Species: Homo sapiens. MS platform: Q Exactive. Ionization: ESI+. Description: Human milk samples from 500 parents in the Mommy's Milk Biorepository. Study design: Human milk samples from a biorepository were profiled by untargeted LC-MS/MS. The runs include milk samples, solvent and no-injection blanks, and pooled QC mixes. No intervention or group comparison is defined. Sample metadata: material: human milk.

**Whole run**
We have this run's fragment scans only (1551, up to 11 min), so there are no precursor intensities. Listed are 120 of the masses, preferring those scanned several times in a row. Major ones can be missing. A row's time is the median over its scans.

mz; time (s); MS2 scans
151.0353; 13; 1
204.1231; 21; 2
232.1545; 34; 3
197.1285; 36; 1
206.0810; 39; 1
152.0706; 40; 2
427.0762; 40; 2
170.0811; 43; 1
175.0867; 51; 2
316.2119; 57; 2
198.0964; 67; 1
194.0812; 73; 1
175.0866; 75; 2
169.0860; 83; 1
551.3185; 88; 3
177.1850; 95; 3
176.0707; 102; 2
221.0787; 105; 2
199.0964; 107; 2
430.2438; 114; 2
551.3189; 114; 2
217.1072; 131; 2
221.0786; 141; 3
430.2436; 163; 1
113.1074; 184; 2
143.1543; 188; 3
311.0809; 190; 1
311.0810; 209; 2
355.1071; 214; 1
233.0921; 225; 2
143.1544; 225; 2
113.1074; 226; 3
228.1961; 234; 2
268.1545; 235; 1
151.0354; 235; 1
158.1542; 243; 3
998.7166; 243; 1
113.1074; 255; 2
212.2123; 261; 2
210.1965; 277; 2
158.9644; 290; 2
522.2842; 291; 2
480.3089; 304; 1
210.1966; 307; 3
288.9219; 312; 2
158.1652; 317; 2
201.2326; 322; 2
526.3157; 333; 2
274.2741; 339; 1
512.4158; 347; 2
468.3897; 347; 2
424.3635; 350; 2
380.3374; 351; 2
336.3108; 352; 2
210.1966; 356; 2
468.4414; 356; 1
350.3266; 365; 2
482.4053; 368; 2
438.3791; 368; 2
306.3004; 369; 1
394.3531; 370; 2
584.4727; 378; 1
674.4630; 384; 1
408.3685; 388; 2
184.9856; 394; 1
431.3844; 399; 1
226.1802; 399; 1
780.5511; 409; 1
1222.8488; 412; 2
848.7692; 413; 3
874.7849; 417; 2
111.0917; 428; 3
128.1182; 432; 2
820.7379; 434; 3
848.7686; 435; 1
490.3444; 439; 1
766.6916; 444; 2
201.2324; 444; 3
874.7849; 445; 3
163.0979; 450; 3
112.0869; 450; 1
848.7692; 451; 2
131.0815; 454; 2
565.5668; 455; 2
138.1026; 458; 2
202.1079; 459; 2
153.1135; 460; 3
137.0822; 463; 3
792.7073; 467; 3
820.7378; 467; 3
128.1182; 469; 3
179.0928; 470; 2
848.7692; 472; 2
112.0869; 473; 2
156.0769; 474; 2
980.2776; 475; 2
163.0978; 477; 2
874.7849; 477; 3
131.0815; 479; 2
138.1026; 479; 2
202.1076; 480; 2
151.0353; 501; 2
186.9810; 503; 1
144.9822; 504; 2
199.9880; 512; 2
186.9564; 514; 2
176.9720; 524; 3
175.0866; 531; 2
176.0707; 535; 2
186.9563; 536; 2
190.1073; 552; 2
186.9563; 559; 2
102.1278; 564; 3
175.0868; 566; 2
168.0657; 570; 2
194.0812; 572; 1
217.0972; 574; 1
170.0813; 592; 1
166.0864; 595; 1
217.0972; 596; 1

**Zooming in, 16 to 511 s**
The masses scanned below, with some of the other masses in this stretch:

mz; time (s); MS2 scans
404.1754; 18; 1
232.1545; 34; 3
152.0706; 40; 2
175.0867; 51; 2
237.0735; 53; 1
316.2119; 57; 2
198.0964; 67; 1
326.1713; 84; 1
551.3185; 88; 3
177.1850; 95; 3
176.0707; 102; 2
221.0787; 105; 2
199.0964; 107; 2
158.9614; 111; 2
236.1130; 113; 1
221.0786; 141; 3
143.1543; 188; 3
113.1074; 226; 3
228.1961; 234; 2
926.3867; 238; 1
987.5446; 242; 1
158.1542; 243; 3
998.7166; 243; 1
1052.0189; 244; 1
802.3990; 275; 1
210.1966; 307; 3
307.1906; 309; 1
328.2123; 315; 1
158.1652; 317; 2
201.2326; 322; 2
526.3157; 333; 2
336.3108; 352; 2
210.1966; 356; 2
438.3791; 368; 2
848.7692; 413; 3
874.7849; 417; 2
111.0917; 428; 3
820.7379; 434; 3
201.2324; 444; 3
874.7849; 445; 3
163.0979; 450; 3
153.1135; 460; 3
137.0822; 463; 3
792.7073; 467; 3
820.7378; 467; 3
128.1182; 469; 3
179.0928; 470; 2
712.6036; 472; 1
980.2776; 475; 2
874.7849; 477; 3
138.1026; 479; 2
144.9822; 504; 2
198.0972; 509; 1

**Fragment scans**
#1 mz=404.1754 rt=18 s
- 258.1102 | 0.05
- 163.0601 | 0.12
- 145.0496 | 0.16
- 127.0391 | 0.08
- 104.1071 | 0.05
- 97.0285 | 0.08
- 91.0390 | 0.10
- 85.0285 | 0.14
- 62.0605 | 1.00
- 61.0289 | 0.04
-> Low-mass fragments fit 163.0601 C6H11O5+, 145.0496 C6H9O4+, 127.0391 C6H7O3+, 97.0285 C5H5O2+, 91.0390 C3H7O3+, 85.0285 C4H5O2+, 62.0605 C2H8NO+. Ranked ion formulas (unconfirmed): C14H30NO12+, score 0.21. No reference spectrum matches.

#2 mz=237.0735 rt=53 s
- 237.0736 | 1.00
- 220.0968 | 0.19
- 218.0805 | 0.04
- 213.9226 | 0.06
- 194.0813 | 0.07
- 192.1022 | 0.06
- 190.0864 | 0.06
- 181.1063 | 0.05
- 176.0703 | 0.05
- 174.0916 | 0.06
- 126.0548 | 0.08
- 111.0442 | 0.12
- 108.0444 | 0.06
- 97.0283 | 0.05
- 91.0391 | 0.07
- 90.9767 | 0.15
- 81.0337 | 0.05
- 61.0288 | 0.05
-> Low-mass fragments fit 126.0548 C6H8NO2+, 111.0442 C6H7O2+, 108.0444 C6H6NO+, 97.0283 C5H5O2+, 91.0391 C3H7O3+, 81.0337 C5H5O+, 61.0288 C2H5O2+. No confident formula. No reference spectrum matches.

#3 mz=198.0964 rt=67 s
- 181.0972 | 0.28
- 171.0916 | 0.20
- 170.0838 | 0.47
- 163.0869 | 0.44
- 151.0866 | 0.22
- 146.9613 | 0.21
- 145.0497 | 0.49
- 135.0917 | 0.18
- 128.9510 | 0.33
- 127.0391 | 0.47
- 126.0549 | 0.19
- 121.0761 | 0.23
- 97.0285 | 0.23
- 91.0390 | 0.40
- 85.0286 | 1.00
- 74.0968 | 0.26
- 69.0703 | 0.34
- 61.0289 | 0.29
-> Low-mass fragments fit 91.0390 C3H7O3+, 74.0968 C4H12N+, 69.0703 C5H9+, 61.0289 C2H5O2+. No confident formula. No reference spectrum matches.

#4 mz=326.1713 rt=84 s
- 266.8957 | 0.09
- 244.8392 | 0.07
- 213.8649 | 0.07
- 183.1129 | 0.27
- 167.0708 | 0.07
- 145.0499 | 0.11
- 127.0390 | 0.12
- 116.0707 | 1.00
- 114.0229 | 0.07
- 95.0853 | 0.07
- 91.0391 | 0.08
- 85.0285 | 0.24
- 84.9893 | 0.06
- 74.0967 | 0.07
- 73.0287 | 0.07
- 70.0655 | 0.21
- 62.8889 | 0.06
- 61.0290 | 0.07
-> Ion formula C15H24N3O5+; adduct and structure open. This scan alone may not settle the call.
Peak formulas, by exact mass: 61.0290 C2H5O2+; 70.0655 C4H8N+; 73.0287 C3H5O2+; 74.0967 C4H12N+; 85.0285 C4H5O2+; 91.0391 C3H7O3+; 95.0853 C7H11+; 116.0707 C5H10NO2+; 127.0390 C6H7O3+; 145.0499 C6H9O4+; 167.0708 C9H11O3+; 183.1129 C9H15N2O2+
Ranked candidates: Glu-Val-Pro, CC(C)C(NC(=O)C(N)CCC(=O)O)C(=O)N1CCCC1C(=O)O as [M+H-H2O]+ 8%; CC(C)C(NC(=O)C1CCC(=O)N1)C(=O)N1CCCC1C(=O)O as [M+H]+ (in silico) 6%; none of these 86%

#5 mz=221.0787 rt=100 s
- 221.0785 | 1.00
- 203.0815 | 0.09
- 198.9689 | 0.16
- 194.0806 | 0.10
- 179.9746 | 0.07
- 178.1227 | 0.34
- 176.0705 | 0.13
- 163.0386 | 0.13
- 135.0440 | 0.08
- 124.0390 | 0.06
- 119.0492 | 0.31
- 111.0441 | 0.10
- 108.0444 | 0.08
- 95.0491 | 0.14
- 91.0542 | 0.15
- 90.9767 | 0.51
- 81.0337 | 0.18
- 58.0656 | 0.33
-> Ion formula C10H14NaO4+; adduct and structure open. Another ion of the same compound would help confirm this.

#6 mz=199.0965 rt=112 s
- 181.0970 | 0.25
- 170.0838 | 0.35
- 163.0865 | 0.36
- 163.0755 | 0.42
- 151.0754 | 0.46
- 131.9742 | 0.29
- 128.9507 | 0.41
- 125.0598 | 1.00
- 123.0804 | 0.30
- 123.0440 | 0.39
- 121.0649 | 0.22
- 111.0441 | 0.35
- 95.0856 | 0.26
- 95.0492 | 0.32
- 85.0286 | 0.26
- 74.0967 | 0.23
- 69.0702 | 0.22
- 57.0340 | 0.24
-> Losses from the precursor: 2 H2O to 163.0755. Low-mass fragments fit 151.0754 C9H11O2+, 125.0598 C7H9O2+, 123.0804 C8H11O+, 123.0440 C7H7O2+, 121.0649 C8H9O+, 111.0441 C6H7O2+, 95.0856 C7H11+, 95.0492 C6H7O+, 85.0286 C4H5O2+, 69.0702 C5H9+, 57.0340 C3H5O+. No confident formula. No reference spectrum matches.

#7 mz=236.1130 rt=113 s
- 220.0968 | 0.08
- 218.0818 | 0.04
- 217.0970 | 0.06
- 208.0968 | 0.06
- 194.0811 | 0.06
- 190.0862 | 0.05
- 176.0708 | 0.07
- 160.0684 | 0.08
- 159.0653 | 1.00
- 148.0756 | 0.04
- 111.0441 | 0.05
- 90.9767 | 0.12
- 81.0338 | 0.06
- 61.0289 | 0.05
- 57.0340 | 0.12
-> [M+NH4]+ of C9H14O6, probably triacetin, CC(=O)OCC(COC(C)=O)OC(C)=O.
Peak formulas, by exact mass: 57.0340 C3H5O+; 61.0289 C2H5O2+; 81.0338 C5H5O+; 111.0441 C6H7O2+; 159.0653 C7H11O4+ loss of C2H7NO2
Ranked candidates for C9H14O6 [M+NH4]+: triacetin, CC(=O)OCC(COC(C)=O)OC(C)=O 83%; none of these 17%

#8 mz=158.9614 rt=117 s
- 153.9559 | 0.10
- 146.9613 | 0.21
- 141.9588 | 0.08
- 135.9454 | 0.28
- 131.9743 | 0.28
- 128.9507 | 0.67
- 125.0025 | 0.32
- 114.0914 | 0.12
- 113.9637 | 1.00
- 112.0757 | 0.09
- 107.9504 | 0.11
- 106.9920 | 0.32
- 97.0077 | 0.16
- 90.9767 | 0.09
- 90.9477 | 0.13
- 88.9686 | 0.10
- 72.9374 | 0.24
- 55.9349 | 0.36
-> Likely salt cluster ion.

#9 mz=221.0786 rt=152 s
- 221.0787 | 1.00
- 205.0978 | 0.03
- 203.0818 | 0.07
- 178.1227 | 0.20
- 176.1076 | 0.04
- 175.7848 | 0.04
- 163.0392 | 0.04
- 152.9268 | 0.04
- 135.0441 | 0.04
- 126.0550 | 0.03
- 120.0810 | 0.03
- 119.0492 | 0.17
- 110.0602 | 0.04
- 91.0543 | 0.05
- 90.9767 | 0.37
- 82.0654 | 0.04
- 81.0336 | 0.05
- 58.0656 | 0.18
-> Ion formula probably C10H14NaO4+.

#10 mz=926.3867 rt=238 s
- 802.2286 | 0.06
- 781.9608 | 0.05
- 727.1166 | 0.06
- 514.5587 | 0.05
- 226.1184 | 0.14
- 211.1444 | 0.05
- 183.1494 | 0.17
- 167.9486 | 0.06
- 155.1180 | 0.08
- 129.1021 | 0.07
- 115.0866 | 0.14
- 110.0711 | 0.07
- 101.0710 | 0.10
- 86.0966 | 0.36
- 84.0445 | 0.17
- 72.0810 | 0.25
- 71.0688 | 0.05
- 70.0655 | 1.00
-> Low-mass fragments fit 155.1180 C8H15N2O+, 129.1021 C6H13N2O+, 115.0866 C5H11N2O+, 110.0711 C5H8N3+, 101.0710 C4H9N2O+, 86.0966 C5H12N+, 84.0445 C4H6NO+, 72.0810 C4H10N+, 70.0655 C4H8N+. Possible markers: 86.0966 (leucine or isoleucine immonium), 84.0445 (glutamate or glutamine fragment), 70.0655 (proline immonium). No confident formula. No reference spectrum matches.

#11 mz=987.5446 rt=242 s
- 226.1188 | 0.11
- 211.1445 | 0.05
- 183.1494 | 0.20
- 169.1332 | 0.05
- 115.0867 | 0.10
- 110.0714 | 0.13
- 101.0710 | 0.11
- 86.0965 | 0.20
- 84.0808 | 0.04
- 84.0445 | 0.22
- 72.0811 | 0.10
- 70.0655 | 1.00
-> Low-mass fragments fit 169.1332 C9H17N2O+, 115.0867 C5H11N2O+, 110.0714 C5H8N3+, 101.0710 C4H9N2O+, 86.0965 C5H12N+, 84.0445 C4H6NO+, 72.0811 C4H10N+, 70.0655 C4H8N+. Possible markers: 86.0965 (leucine or isoleucine immonium), 84.0445 (glutamate or glutamine fragment), 70.0655 (proline immonium). No confident formula. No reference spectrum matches.

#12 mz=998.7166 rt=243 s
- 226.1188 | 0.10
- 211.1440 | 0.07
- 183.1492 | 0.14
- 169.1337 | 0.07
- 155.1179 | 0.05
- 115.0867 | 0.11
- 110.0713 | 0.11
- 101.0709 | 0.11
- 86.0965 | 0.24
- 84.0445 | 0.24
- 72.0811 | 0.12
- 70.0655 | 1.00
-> Low-mass fragments fit 169.1337 C9H17N2O+, 155.1179 C8H15N2O+, 115.0867 C5H11N2O+, 110.0713 C5H8N3+, 101.0709 C4H9N2O+, 86.0965 C5H12N+, 84.0445 C4H6NO+, 72.0811 C4H10N+, 70.0655 C4H8N+. Possible markers: 86.0965 (leucine or isoleucine immonium), 84.0445 (glutamate or glutamine fragment), 70.0655 (proline immonium). No confident formula. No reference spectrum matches.

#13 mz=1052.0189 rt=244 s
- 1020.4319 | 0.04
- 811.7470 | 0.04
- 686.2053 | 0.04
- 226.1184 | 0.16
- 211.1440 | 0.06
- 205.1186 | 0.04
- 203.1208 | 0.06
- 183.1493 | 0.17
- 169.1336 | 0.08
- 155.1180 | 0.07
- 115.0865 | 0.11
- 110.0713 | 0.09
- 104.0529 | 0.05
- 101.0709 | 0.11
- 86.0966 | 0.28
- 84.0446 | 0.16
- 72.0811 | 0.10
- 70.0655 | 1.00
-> Low-mass fragments fit 169.1336 C9H17N2O+, 155.1180 C8H15N2O+, 115.0865 C5H11N2O+, 110.0713 C5H8N3+, 101.0709 C4H9N2O+, 86.0966 C5H12N+, 84.0446 C4H6NO+, 72.0811 C4H10N+, 70.0655 C4H8N+. Possible markers: 86.0966 (leucine or isoleucine immonium), 84.0446 (glutamate or glutamine fragment), 70.0655 (proline immonium). No confident formula. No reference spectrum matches.

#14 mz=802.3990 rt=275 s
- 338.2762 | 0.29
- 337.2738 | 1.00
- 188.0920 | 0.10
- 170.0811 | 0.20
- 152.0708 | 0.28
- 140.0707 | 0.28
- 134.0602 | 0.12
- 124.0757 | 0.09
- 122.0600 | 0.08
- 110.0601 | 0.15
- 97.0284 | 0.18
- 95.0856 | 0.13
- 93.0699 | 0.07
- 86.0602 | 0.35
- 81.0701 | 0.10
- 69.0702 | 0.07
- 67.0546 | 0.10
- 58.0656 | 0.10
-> Low-mass fragments fit 170.0811 C8H12NO3+, 152.0708 C8H10NO2+, 140.0707 C7H10NO2+, 124.0757 C7H10NO+, 122.0600 C7H8NO+, 110.0601 C6H8NO+, 97.0284 C5H5O2+, 95.0856 C7H11+, 93.0699 C7H9+, 86.0602 C4H8NO+, 81.0701 C6H9+, 69.0702 C5H9+, 67.0546 C5H7+, 58.0656 C3H8N+. No confident formula. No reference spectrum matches.

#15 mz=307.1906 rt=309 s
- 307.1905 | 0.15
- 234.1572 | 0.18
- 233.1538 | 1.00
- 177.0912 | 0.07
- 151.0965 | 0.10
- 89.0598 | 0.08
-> Ion formula probably C18H27O4+.
Peak formulas, by exact mass: 151.0965 C6H15O4+; 177.0912 C11H13O2+; 233.1538 C15H21O2+ loss of C3H6O2; 307.1905 C18H27O4+ (precursor)
Ranked candidates for C18H26O4 [M+H]+: methyl 3-(3,5-ditert-butyl-4-hydroxyphenyl)-3-oxopropanoate, COC(=O)CC(=O)c1cc(C(C)(C)C)c(O)c(C(C)(C)C)c1 10%; none of these 90%

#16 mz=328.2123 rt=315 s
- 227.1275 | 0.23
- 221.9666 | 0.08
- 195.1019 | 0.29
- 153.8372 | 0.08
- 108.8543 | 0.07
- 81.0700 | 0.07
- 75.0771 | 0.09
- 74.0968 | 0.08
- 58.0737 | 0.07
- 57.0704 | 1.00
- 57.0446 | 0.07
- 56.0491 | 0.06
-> Ion formula probably C17H30NO5+.
Peak formulas, by exact mass: 56.0491 C3H6N+; 57.0704 C4H9+; 74.0968 C4H12N+; 81.0700 C6H9+; 195.1019 C11H15O3+; 227.1275 C12H19O4+

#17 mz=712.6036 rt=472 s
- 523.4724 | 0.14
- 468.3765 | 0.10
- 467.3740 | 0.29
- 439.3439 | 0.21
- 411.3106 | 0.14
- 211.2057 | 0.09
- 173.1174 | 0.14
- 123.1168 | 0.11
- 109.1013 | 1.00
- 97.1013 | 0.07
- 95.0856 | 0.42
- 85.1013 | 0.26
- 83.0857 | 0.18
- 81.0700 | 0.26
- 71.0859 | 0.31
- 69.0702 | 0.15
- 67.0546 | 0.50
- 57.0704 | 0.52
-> Low-mass fragments fit 173.1174 C9H17O3+, 123.1168 C9H15+, 109.1013 C8H13+, 97.1013 C7H13+, 95.0856 C7H11+, 85.1013 C6H13+, 83.0857 C6H11+, 81.0700 C6H9+, 71.0859 C5H11+, 69.0702 C5H9+, 67.0546 C5H7+. No confident formula. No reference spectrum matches.

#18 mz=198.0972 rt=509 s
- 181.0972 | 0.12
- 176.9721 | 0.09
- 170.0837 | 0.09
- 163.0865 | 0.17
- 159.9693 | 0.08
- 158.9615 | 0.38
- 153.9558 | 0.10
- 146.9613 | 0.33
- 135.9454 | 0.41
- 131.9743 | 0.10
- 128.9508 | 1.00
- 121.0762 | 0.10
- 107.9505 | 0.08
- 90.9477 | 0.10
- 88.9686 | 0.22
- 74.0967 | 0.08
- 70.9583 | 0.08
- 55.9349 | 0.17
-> Ion formula probably C6H16NO6+. Another ion of the same compound would help confirm this. Much of the strong signal is not assigned to this ion.

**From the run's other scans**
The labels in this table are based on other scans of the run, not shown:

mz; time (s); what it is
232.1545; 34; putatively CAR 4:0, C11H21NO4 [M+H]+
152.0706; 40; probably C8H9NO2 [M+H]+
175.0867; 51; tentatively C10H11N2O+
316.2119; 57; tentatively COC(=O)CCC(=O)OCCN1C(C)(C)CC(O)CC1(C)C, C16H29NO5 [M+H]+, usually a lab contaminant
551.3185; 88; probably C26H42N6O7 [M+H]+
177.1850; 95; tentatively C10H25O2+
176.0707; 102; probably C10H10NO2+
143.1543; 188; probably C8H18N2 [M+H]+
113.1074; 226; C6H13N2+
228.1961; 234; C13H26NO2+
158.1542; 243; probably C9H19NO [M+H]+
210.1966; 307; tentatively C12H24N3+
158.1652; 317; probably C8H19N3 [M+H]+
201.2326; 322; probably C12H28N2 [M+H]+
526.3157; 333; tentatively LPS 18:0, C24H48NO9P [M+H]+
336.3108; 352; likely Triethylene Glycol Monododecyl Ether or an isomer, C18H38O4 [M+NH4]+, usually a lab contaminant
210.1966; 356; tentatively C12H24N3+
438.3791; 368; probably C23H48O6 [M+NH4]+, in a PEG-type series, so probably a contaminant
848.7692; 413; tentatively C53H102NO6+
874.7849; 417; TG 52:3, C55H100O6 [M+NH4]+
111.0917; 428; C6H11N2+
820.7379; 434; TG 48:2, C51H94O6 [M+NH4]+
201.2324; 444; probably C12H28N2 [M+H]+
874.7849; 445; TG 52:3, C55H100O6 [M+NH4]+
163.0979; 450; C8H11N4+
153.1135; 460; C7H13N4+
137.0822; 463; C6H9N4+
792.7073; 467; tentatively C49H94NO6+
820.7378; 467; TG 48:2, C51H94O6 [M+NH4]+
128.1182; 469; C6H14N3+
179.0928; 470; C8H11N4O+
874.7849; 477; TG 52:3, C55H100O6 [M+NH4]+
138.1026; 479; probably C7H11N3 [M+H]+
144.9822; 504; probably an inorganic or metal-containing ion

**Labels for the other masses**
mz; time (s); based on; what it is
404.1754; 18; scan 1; unknown
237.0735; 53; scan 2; unknown
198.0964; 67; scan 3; unknown
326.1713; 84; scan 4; probably C15H24N3O5+
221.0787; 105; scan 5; probably C10H14NaO4+
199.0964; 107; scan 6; unknown
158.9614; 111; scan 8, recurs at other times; probably a salt cluster ion (perhaps background, or a peak's tail)
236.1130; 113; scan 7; likely triacetin, C9H14O6 [M+NH4]+
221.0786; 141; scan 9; tentatively C10H14NaO4+
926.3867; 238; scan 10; unknown
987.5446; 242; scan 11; unknown
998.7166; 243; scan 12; unknown
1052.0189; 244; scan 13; unknown
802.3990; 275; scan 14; unknown
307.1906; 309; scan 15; tentatively C18H27O4+
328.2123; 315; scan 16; tentatively C17H30NO5+
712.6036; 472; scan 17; unknown
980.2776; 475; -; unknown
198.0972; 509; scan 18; tentatively C6H16NO6+ (the spectrum may be mixed)